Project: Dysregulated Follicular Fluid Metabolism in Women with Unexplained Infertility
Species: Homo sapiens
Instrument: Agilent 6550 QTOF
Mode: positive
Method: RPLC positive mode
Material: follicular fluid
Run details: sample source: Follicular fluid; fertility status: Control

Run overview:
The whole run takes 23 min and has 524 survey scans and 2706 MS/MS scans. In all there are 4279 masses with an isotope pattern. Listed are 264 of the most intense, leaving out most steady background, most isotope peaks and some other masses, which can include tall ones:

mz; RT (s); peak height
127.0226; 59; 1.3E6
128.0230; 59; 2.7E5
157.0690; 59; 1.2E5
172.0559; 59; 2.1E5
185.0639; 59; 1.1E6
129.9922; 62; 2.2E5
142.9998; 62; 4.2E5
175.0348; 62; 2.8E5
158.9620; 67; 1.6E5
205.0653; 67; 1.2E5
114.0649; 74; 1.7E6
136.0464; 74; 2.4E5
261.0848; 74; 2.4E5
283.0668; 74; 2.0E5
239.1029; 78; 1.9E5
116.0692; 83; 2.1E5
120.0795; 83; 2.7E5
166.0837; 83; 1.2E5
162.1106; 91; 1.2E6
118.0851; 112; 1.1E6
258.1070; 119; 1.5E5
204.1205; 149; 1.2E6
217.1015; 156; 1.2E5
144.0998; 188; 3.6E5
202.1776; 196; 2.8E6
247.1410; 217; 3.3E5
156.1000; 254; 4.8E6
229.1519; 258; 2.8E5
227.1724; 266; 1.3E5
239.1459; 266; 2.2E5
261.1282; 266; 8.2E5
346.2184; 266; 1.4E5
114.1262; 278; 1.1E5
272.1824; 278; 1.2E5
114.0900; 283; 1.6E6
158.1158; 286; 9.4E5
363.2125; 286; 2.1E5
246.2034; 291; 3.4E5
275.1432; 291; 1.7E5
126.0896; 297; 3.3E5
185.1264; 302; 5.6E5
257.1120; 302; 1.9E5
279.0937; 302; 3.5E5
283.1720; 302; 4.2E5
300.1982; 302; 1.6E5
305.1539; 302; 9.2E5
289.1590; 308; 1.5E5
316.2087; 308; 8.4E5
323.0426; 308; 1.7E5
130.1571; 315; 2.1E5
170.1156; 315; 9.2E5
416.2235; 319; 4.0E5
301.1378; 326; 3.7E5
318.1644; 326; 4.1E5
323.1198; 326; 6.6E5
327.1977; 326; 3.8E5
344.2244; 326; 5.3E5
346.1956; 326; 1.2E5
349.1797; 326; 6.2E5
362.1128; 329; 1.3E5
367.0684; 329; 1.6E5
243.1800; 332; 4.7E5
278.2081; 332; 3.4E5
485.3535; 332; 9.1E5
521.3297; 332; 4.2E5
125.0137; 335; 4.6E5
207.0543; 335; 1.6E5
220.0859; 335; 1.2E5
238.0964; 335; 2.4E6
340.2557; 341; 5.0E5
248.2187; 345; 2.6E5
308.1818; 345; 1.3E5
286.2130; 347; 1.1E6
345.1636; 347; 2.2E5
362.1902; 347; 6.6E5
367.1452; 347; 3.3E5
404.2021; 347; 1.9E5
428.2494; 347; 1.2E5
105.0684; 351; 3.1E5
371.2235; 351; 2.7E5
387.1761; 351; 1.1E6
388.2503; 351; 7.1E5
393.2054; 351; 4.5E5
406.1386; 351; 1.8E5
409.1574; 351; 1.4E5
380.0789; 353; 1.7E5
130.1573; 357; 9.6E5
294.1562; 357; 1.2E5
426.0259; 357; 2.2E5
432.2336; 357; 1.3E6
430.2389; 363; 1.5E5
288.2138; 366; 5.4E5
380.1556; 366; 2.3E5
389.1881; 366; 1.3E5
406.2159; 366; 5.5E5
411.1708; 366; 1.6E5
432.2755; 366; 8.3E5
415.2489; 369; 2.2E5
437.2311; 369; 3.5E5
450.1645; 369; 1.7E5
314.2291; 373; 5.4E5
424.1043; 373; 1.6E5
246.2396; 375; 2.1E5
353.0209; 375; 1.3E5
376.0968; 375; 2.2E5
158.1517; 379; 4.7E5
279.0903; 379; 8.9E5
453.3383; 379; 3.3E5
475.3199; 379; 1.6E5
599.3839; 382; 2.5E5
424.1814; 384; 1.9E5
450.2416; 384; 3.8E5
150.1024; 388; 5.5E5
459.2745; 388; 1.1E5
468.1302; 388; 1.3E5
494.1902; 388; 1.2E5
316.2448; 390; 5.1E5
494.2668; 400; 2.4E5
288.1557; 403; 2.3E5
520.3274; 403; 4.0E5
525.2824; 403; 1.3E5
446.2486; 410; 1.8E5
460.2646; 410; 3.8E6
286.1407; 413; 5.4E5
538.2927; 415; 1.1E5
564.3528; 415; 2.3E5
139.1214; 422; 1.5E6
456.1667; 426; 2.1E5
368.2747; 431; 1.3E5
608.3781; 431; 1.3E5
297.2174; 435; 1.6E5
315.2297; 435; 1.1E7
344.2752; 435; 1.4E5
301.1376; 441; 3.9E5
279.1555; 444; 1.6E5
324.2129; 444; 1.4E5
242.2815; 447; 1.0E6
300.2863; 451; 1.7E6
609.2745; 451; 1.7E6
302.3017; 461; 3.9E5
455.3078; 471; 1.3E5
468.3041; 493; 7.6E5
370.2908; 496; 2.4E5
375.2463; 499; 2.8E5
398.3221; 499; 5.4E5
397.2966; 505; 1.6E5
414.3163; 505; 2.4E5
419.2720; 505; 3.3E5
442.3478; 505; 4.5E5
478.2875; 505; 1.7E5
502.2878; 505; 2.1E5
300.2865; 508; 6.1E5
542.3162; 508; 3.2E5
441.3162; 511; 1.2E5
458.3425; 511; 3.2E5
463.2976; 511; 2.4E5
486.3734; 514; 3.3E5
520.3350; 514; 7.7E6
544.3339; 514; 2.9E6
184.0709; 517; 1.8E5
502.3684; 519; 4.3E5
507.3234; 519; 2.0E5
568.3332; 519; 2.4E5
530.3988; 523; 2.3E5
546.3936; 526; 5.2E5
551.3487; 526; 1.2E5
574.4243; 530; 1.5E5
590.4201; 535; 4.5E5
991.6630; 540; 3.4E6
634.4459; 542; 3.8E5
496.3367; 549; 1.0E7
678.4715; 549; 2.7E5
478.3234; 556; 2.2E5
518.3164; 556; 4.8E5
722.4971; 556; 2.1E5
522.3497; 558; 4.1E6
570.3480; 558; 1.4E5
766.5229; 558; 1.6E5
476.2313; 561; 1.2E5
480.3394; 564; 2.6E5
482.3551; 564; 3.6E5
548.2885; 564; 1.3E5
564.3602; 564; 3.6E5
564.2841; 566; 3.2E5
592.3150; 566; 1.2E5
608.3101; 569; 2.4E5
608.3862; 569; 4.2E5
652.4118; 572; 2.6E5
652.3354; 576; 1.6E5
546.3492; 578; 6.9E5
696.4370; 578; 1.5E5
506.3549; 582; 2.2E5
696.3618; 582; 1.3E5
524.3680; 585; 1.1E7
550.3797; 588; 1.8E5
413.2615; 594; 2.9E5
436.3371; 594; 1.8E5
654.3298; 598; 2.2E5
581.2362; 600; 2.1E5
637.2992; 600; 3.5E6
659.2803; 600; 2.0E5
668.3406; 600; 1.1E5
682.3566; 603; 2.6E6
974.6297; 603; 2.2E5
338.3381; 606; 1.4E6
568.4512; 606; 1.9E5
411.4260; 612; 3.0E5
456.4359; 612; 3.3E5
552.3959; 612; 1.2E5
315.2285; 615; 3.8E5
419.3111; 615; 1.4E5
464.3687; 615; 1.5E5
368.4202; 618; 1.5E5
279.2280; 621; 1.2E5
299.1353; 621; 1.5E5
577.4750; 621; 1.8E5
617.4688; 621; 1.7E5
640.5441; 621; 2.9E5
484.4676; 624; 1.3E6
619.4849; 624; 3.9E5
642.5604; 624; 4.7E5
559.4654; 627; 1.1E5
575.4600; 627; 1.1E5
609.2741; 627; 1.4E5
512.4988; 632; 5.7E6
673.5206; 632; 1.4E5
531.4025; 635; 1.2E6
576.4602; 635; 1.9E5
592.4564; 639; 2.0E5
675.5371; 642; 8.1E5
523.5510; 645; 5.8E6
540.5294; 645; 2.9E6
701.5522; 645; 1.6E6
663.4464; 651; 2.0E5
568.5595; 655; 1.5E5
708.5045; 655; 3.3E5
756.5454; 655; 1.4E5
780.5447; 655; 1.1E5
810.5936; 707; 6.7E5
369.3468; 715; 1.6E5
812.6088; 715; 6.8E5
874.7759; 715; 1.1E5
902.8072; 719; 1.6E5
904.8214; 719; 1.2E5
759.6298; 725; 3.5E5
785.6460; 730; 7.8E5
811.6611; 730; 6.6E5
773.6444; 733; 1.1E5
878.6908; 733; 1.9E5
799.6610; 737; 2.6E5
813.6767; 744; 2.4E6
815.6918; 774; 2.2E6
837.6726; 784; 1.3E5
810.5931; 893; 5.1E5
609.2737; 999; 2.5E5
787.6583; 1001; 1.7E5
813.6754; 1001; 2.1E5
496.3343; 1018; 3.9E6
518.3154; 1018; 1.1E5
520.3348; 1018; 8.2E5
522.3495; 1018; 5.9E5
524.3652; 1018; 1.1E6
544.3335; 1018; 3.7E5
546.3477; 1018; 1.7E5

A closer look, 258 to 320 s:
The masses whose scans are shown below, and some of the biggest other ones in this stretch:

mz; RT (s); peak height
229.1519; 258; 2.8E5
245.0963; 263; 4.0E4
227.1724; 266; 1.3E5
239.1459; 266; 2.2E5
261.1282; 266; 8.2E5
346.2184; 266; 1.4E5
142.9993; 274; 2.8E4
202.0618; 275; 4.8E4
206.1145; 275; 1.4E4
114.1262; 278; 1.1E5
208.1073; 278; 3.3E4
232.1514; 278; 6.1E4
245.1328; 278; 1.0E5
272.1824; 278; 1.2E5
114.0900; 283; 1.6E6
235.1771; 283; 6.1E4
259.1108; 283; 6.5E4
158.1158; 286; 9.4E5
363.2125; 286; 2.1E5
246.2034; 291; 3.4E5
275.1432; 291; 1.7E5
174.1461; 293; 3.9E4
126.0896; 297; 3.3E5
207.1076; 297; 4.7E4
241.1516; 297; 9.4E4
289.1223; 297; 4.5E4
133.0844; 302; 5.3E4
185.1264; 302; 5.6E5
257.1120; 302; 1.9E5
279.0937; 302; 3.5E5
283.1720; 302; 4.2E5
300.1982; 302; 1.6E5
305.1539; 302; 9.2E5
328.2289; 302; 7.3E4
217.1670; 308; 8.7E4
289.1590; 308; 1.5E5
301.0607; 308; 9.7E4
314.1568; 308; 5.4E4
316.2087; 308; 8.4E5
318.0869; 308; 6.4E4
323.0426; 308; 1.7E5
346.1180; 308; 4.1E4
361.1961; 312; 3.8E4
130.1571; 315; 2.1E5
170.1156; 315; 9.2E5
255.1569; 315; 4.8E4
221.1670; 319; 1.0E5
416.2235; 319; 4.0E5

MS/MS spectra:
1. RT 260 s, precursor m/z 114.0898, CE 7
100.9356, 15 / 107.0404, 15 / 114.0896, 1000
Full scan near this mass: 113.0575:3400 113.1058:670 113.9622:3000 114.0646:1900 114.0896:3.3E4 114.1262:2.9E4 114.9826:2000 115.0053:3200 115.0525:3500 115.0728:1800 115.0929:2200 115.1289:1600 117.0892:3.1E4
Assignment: The ion is C6H12NO+. May be an in-source fragment. The spectrum may be mixed.

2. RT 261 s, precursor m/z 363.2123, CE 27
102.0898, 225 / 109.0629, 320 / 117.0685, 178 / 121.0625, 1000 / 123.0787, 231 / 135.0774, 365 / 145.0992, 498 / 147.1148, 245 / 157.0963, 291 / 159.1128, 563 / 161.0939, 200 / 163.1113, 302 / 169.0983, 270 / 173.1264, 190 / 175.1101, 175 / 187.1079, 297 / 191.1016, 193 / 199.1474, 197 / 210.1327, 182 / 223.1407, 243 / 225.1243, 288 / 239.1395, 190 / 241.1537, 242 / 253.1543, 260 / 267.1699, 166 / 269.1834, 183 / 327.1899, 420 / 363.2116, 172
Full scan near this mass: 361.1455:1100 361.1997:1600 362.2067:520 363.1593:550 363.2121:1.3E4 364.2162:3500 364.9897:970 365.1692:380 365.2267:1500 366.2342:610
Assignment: The ion is C21H31O5+. A better scan would help confirm this. Some main peaks are unassigned, so the spectrum may be mixed.

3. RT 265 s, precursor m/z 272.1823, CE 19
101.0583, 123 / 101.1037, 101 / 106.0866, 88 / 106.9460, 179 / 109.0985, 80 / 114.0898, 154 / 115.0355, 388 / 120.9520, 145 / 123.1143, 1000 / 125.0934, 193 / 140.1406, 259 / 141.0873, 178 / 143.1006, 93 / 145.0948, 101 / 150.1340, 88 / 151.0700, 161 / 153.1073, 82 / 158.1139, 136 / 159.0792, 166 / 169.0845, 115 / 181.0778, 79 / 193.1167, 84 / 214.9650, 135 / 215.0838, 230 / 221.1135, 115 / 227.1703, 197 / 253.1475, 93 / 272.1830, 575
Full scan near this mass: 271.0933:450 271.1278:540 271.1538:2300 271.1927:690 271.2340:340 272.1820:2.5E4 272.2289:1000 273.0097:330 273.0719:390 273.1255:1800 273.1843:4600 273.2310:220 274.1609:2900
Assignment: Ion formula probably C14H26NO4+. A better scan would help confirm this. Some main peaks are unassigned, so the spectrum may be mixed.

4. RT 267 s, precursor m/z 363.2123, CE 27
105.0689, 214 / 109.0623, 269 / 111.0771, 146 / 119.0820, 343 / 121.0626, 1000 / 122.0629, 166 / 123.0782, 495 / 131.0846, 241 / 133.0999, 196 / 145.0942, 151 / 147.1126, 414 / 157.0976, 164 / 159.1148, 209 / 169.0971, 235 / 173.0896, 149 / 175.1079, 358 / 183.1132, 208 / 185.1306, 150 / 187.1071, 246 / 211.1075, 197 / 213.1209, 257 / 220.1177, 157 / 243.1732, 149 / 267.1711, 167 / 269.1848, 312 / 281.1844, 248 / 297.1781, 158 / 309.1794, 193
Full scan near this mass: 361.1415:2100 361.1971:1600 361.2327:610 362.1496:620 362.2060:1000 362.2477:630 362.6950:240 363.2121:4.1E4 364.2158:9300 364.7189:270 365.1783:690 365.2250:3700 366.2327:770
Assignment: Neutral losses: 3 H2O to 309.1794. Small ions: 159.1148 C12H15+, 133.0999 C10H13+, 131.0846 C10H11+, 105.0689 C8H9+.

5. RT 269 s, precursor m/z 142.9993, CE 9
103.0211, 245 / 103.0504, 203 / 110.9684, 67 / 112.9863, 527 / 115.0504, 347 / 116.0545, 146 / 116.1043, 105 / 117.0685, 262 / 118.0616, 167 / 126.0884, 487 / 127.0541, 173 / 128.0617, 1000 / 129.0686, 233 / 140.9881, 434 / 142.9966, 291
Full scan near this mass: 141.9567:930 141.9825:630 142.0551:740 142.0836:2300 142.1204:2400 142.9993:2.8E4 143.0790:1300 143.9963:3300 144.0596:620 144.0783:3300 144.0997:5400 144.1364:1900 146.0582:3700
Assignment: No confident match or formula.

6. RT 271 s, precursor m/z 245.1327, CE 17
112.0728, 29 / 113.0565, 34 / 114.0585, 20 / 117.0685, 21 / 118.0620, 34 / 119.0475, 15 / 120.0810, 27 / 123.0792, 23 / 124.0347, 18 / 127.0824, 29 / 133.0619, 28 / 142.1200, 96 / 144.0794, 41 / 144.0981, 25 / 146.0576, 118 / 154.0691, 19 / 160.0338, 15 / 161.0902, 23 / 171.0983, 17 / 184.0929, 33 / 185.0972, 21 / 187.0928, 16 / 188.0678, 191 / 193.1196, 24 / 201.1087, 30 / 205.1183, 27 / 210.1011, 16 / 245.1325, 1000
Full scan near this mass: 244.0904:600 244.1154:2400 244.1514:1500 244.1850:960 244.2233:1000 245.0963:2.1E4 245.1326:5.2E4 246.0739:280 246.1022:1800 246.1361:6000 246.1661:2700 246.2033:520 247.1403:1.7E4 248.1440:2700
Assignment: Small ions: 117.0685 C9H9+.

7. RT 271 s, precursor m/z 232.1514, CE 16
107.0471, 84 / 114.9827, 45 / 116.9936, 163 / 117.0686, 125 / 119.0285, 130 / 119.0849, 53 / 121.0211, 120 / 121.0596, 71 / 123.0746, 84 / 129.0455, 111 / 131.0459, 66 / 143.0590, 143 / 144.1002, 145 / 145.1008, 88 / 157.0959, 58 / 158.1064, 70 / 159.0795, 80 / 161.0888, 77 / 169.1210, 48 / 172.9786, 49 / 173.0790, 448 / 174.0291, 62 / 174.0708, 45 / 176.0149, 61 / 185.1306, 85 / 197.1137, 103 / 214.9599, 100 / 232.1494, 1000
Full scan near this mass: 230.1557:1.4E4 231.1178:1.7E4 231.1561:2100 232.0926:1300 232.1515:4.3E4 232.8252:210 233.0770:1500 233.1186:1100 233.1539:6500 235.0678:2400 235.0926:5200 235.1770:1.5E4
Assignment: Neutral losses: H2O + NH3 to 197.1137, C3H9N to 173.0790.

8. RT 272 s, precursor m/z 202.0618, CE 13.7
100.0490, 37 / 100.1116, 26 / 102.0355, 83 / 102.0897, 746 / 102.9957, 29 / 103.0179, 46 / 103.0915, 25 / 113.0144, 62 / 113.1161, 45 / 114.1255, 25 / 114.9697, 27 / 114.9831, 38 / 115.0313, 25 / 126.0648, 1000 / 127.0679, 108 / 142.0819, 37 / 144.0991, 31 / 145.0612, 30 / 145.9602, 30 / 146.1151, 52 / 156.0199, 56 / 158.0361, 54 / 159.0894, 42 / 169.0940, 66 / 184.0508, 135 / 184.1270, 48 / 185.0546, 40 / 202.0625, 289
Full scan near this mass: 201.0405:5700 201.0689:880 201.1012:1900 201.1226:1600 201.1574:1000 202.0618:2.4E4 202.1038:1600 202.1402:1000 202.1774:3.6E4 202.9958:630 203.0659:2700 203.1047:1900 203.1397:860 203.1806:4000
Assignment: Small ions: 126.0648 C5H8N3O+. The spectrum may be mixed.

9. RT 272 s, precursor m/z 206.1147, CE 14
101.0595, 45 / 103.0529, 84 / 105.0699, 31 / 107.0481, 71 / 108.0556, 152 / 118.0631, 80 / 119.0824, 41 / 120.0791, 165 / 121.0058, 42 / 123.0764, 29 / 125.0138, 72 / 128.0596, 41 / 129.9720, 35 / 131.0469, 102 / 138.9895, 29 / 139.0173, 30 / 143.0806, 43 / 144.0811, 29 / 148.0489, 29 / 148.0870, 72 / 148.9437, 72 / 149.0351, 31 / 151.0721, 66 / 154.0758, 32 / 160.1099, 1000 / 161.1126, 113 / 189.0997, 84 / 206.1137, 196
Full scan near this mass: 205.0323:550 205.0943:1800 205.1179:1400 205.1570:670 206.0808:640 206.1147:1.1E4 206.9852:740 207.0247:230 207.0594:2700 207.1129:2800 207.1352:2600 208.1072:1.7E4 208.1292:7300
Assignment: Ion formula probably C12H16NO2+. The call may need more than this one scan.
Candidates, with the chance of each:
- 3-phenyl-2-(prop-1-en-2-ylamino)propanoic acid, C=C(C)NC(Cc1ccccc1)C(=O)O as [M+H]+ 0.05
- 3-phenyl-2-(prop-2-enylamino)propanoic acid, C=CCNC(Cc1ccccc1)C(=O)O as [M+H]+ 0.05
- 2-(2-hydroxypropylamino)-3-phenylpropanoic acid, CC(O)CNC(Cc1ccccc1)C(=O)O as [M+H-H2O]+ 0.04
- 2-(cyclopropylamino)-3-phenylpropanoic acid, O=C(O)C(Cc1ccccc1)NC1CC1 as [M+H]+ 0.03
- something else 0.83
Peaks:
- m/z 101.0595 C5H9O2+
- m/z 103.0529 C8H7+
- m/z 107.0481 C7H7O+ (loss of C5H9NO)
- m/z 108.0556 C7H8O+•
- m/z 120.0791 C8H10N+ (loss of C4H6O2)
- m/z 160.1099 C11H14N+ (loss of CH2O2)
- m/z 206.1137 C12H16NO2+ precursor

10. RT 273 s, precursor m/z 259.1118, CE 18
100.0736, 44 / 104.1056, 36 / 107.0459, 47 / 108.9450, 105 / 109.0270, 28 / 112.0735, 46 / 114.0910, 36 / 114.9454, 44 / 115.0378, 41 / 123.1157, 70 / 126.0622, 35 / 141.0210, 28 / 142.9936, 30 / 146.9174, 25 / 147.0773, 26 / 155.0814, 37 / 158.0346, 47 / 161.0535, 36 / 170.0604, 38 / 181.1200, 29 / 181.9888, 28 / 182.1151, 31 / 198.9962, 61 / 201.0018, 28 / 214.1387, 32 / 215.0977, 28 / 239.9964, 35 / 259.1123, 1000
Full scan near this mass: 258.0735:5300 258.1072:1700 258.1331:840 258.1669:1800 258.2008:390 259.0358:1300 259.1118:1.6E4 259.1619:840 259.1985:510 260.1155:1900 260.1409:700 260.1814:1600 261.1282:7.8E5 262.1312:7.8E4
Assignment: Small ions: 123.1157 C9H15+, 115.0378 C5H7O3+, 114.0910 C6H12NO+.

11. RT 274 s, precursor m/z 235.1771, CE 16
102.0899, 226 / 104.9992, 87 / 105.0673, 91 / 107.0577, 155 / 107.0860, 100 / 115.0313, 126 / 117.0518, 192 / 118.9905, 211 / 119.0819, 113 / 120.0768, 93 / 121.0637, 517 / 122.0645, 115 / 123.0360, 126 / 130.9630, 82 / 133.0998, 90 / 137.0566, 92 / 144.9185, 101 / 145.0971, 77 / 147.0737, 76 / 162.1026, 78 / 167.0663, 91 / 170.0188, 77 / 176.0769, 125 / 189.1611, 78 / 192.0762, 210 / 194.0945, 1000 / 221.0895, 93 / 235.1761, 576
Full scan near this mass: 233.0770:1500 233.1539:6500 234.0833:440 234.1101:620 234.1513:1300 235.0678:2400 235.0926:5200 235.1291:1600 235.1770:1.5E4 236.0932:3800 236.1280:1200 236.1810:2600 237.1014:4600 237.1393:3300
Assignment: No confident match or formula.

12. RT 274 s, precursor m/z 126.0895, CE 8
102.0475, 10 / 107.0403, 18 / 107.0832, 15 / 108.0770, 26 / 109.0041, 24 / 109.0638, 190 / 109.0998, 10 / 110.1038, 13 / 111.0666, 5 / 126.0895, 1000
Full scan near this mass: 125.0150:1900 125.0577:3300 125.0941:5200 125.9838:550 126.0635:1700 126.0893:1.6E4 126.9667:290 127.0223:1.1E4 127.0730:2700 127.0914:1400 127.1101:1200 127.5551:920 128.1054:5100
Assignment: Neutral losses: NH3 to 109.0638.

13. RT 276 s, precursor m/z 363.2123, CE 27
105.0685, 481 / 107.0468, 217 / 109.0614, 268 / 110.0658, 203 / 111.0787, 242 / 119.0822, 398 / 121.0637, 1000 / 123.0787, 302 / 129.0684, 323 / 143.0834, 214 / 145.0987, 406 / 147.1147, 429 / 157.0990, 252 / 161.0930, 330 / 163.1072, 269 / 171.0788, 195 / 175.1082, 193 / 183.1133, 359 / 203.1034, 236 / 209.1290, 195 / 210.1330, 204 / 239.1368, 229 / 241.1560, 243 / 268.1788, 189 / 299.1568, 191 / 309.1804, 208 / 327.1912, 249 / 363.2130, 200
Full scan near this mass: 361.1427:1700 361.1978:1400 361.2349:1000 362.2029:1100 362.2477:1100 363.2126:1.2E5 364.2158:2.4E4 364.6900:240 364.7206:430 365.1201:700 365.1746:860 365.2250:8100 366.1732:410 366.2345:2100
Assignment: The ion is C21H31O5+. A better scan would help confirm this. Some main peaks are unassigned, so the spectrum may be mixed.

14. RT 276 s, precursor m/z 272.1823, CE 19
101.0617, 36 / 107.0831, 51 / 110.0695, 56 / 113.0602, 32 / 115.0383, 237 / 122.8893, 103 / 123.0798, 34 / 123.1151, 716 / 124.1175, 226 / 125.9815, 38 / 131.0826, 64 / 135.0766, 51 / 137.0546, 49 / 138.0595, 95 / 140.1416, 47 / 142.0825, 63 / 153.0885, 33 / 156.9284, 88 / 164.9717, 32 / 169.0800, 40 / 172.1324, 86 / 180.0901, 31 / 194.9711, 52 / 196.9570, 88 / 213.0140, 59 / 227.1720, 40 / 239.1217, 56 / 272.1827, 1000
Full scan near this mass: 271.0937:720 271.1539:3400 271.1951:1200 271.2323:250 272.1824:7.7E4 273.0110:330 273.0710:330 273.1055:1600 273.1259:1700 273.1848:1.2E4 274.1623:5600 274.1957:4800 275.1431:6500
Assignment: Ion formula probably C14H26NO4+. A better scan would help confirm this.
Peaks:
- m/z 115.0383 C5H7O3+
- m/z 123.0798 C8H11O+
- m/z 123.1151 C9H15+
- m/z 140.1416 C9H18N+
- m/z 172.1324 C9H18NO2+
- m/z 272.1827 C14H26NO4+ precursor

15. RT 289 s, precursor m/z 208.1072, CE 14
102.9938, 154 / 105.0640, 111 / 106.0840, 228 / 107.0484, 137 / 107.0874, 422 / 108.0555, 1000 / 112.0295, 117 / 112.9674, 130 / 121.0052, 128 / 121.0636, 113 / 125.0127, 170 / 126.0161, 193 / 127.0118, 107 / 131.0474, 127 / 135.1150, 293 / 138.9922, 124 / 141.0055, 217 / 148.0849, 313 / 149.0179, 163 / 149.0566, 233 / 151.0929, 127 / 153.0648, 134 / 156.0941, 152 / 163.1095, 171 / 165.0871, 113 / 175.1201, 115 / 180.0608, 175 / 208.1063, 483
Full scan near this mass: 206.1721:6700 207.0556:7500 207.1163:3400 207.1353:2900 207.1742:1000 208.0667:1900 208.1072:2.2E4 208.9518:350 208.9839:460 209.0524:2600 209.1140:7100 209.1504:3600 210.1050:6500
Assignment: Small ions: 148.0849 C8H10N3+, 135.1150 C10H15+, 107.0484 C7H7O+.

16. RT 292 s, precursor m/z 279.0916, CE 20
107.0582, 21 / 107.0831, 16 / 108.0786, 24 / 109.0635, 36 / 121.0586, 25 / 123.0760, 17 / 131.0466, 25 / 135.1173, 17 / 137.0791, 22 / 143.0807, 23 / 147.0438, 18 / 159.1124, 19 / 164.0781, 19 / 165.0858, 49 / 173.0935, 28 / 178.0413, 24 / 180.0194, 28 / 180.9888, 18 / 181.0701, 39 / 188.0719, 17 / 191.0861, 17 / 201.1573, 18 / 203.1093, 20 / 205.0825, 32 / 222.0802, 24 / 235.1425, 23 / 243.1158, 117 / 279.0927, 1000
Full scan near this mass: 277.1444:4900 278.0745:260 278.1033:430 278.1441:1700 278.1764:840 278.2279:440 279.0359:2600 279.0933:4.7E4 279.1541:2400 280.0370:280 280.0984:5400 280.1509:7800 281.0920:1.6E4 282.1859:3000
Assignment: Neutral losses: HCl to 243.1158.

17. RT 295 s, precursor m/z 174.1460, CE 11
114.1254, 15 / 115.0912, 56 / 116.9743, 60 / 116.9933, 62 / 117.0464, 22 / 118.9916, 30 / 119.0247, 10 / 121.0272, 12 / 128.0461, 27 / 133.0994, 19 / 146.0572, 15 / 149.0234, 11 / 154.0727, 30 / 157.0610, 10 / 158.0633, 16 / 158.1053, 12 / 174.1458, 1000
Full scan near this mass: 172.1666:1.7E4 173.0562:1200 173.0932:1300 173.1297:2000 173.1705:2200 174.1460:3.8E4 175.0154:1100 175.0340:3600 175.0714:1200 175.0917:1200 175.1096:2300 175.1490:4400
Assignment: Neutral losses: C2H4O2 to 114.1254.

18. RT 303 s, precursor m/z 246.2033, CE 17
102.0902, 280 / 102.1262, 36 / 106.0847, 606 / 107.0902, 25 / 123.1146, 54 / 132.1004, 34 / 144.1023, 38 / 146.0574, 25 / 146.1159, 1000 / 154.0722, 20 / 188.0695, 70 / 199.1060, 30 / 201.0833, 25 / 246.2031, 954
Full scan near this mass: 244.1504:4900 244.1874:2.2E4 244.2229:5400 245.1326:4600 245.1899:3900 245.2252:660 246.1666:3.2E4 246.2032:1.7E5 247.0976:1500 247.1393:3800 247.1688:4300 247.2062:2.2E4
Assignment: Likely formula C13H27NO3 ([M+H]+, ion C13H28NO3+).
Candidates, with the chance of each:
- CC1(C)CC(O)CC(C)(C)N1CCOCCO as [M+H]+ (in silico) 0.16
- CC1(C)CC(O)CC(C)(C)N1C(C)(O)CCO as [M+H]+ 0.04
- CC(C)(O)CON1C(C)(C)CC(O)CC1(C)C as [M+H]+ 0.04
- CC1(C)CC(O)CC(C)(C)[N+]1(CCO)CCO as [M]+ 0.03
- something else 0.73
Peaks:
- m/z 102.0902 C5H12NO+
- m/z 106.0847 C4H12NO2+
- m/z 146.1159 C7H16NO2+
- m/z 246.2031 C13H28NO3+ precursor

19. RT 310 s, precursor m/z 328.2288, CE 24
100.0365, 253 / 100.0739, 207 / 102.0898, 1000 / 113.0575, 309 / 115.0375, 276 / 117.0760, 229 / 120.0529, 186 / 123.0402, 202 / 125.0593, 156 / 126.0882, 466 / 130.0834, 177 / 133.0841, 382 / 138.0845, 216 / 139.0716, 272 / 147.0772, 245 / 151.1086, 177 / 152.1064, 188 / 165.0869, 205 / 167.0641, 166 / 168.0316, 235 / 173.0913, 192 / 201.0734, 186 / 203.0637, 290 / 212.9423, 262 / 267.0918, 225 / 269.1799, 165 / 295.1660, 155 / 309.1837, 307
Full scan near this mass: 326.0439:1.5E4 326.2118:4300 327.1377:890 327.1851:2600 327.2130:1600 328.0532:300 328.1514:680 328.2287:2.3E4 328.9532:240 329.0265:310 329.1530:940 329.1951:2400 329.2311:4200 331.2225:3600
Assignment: Small ions: 152.1064 C9H14NO+, 125.0593 C7H9O2+, 115.0375 C5H7O3+.

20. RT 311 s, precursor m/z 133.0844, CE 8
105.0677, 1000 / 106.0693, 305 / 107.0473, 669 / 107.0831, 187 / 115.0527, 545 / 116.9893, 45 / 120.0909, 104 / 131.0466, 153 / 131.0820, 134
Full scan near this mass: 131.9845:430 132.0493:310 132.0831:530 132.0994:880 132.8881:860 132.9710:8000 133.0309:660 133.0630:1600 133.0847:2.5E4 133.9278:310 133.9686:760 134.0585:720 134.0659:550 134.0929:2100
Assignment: Ion formula probably C6H13O3+. May be an in-source fragment. Some main peaks are unassigned, so the spectrum may be mixed.

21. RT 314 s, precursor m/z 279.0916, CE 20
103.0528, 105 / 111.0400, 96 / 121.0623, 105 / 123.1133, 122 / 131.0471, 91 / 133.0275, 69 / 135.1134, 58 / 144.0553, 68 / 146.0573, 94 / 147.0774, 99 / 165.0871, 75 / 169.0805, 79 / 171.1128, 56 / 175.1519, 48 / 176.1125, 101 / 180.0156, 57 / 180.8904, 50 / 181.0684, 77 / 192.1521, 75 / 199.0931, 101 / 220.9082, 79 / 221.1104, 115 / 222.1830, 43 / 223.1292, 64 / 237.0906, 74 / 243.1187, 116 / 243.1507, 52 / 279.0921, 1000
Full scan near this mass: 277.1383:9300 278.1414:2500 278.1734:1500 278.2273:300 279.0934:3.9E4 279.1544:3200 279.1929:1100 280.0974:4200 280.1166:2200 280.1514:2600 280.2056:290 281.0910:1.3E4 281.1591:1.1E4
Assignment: Ion formula probably C18H16OP+. The call may need more than this one scan.

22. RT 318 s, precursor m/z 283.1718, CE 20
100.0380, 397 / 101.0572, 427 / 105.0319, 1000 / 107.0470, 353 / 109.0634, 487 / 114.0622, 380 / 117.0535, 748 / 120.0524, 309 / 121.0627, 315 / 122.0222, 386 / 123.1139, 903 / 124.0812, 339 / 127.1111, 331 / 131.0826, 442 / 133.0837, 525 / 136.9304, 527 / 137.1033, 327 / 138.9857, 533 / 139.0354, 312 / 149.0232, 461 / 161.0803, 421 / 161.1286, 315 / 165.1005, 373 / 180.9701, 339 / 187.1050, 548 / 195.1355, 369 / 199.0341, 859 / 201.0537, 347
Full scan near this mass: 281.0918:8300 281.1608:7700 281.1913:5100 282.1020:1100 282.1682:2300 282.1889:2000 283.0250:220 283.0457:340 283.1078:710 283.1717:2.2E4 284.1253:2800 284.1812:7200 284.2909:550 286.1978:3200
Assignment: Small ions: 127.1111 C8H15O+, 100.0380 C4H6NO2+.

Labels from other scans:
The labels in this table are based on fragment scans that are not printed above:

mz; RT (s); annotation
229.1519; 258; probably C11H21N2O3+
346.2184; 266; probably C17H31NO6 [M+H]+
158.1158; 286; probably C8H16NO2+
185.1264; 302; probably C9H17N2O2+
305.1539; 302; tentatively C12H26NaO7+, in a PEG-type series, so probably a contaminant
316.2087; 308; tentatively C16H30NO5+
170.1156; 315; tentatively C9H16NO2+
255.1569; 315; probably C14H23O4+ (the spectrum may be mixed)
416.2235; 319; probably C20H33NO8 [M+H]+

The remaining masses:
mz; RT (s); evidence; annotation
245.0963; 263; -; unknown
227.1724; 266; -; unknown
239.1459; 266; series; likely a PEG-type polymer or detergent, one of a series 44.026 Da apart in neutral mass
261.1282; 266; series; likely a PEG-type polymer or detergent, one of a series 44.026 Da apart in neutral mass
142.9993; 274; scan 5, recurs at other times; unknown (perhaps background, or a peak's tail)
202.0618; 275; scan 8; unknown
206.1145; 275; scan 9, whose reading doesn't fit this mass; unknown
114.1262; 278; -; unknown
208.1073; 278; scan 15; unknown
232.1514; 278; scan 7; unknown
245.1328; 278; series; likely a PEG-type polymer or detergent, one of a series 44.026 Da apart in neutral mass
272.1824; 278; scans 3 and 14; tentatively C14H26NO4+ (the spectrum may be mixed)
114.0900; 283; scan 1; probably C6H12NO+ (the spectrum may be mixed)
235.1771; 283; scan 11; unknown
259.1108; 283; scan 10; unknown
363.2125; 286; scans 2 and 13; probably C21H31O5+ (the spectrum may be mixed)
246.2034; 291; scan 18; probably C13H27NO3 [M+H]+
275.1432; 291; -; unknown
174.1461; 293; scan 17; unknown
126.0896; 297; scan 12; unknown
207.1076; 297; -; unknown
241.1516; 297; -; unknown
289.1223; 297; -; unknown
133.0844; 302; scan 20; tentatively C6H13O3+ (the spectrum may be mixed)
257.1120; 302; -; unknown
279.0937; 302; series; likely a PEG-type polymer or detergent, one of a series 44.026 Da apart in neutral mass
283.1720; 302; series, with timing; probably [M+H]+ of the molecule that gives 305.1539 (tentatively C12H26O7), in a PEG-type series, so probably a contaminant
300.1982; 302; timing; probably [M+NH4]+ of the molecule that gives 305.1539 (tentatively C12H26O7), in a PEG-type series, so probably a contaminant
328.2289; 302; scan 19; unknown
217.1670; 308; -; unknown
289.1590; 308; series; likely a PEG-type polymer or detergent, one of a series 44.026 Da apart in neutral mass
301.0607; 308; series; likely a PEG-type polymer or detergent, one of a series 44.026 Da apart in neutral mass
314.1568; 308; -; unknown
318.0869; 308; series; likely a PEG-type polymer or detergent, one of a series 44.026 Da apart in neutral mass
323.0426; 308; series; likely a PEG-type polymer or detergent, one of a series 44.026 Da apart in neutral mass
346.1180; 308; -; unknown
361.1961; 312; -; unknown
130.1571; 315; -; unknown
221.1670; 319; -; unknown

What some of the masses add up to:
- At 302 s, 3 masses probably come from one molecule, C12H26O7, in a PEG-type series, so probably a contaminant: 305.1539 [M+Na]+, 283.1720 [M+H]+ and 300.1982 [M+NH4]+.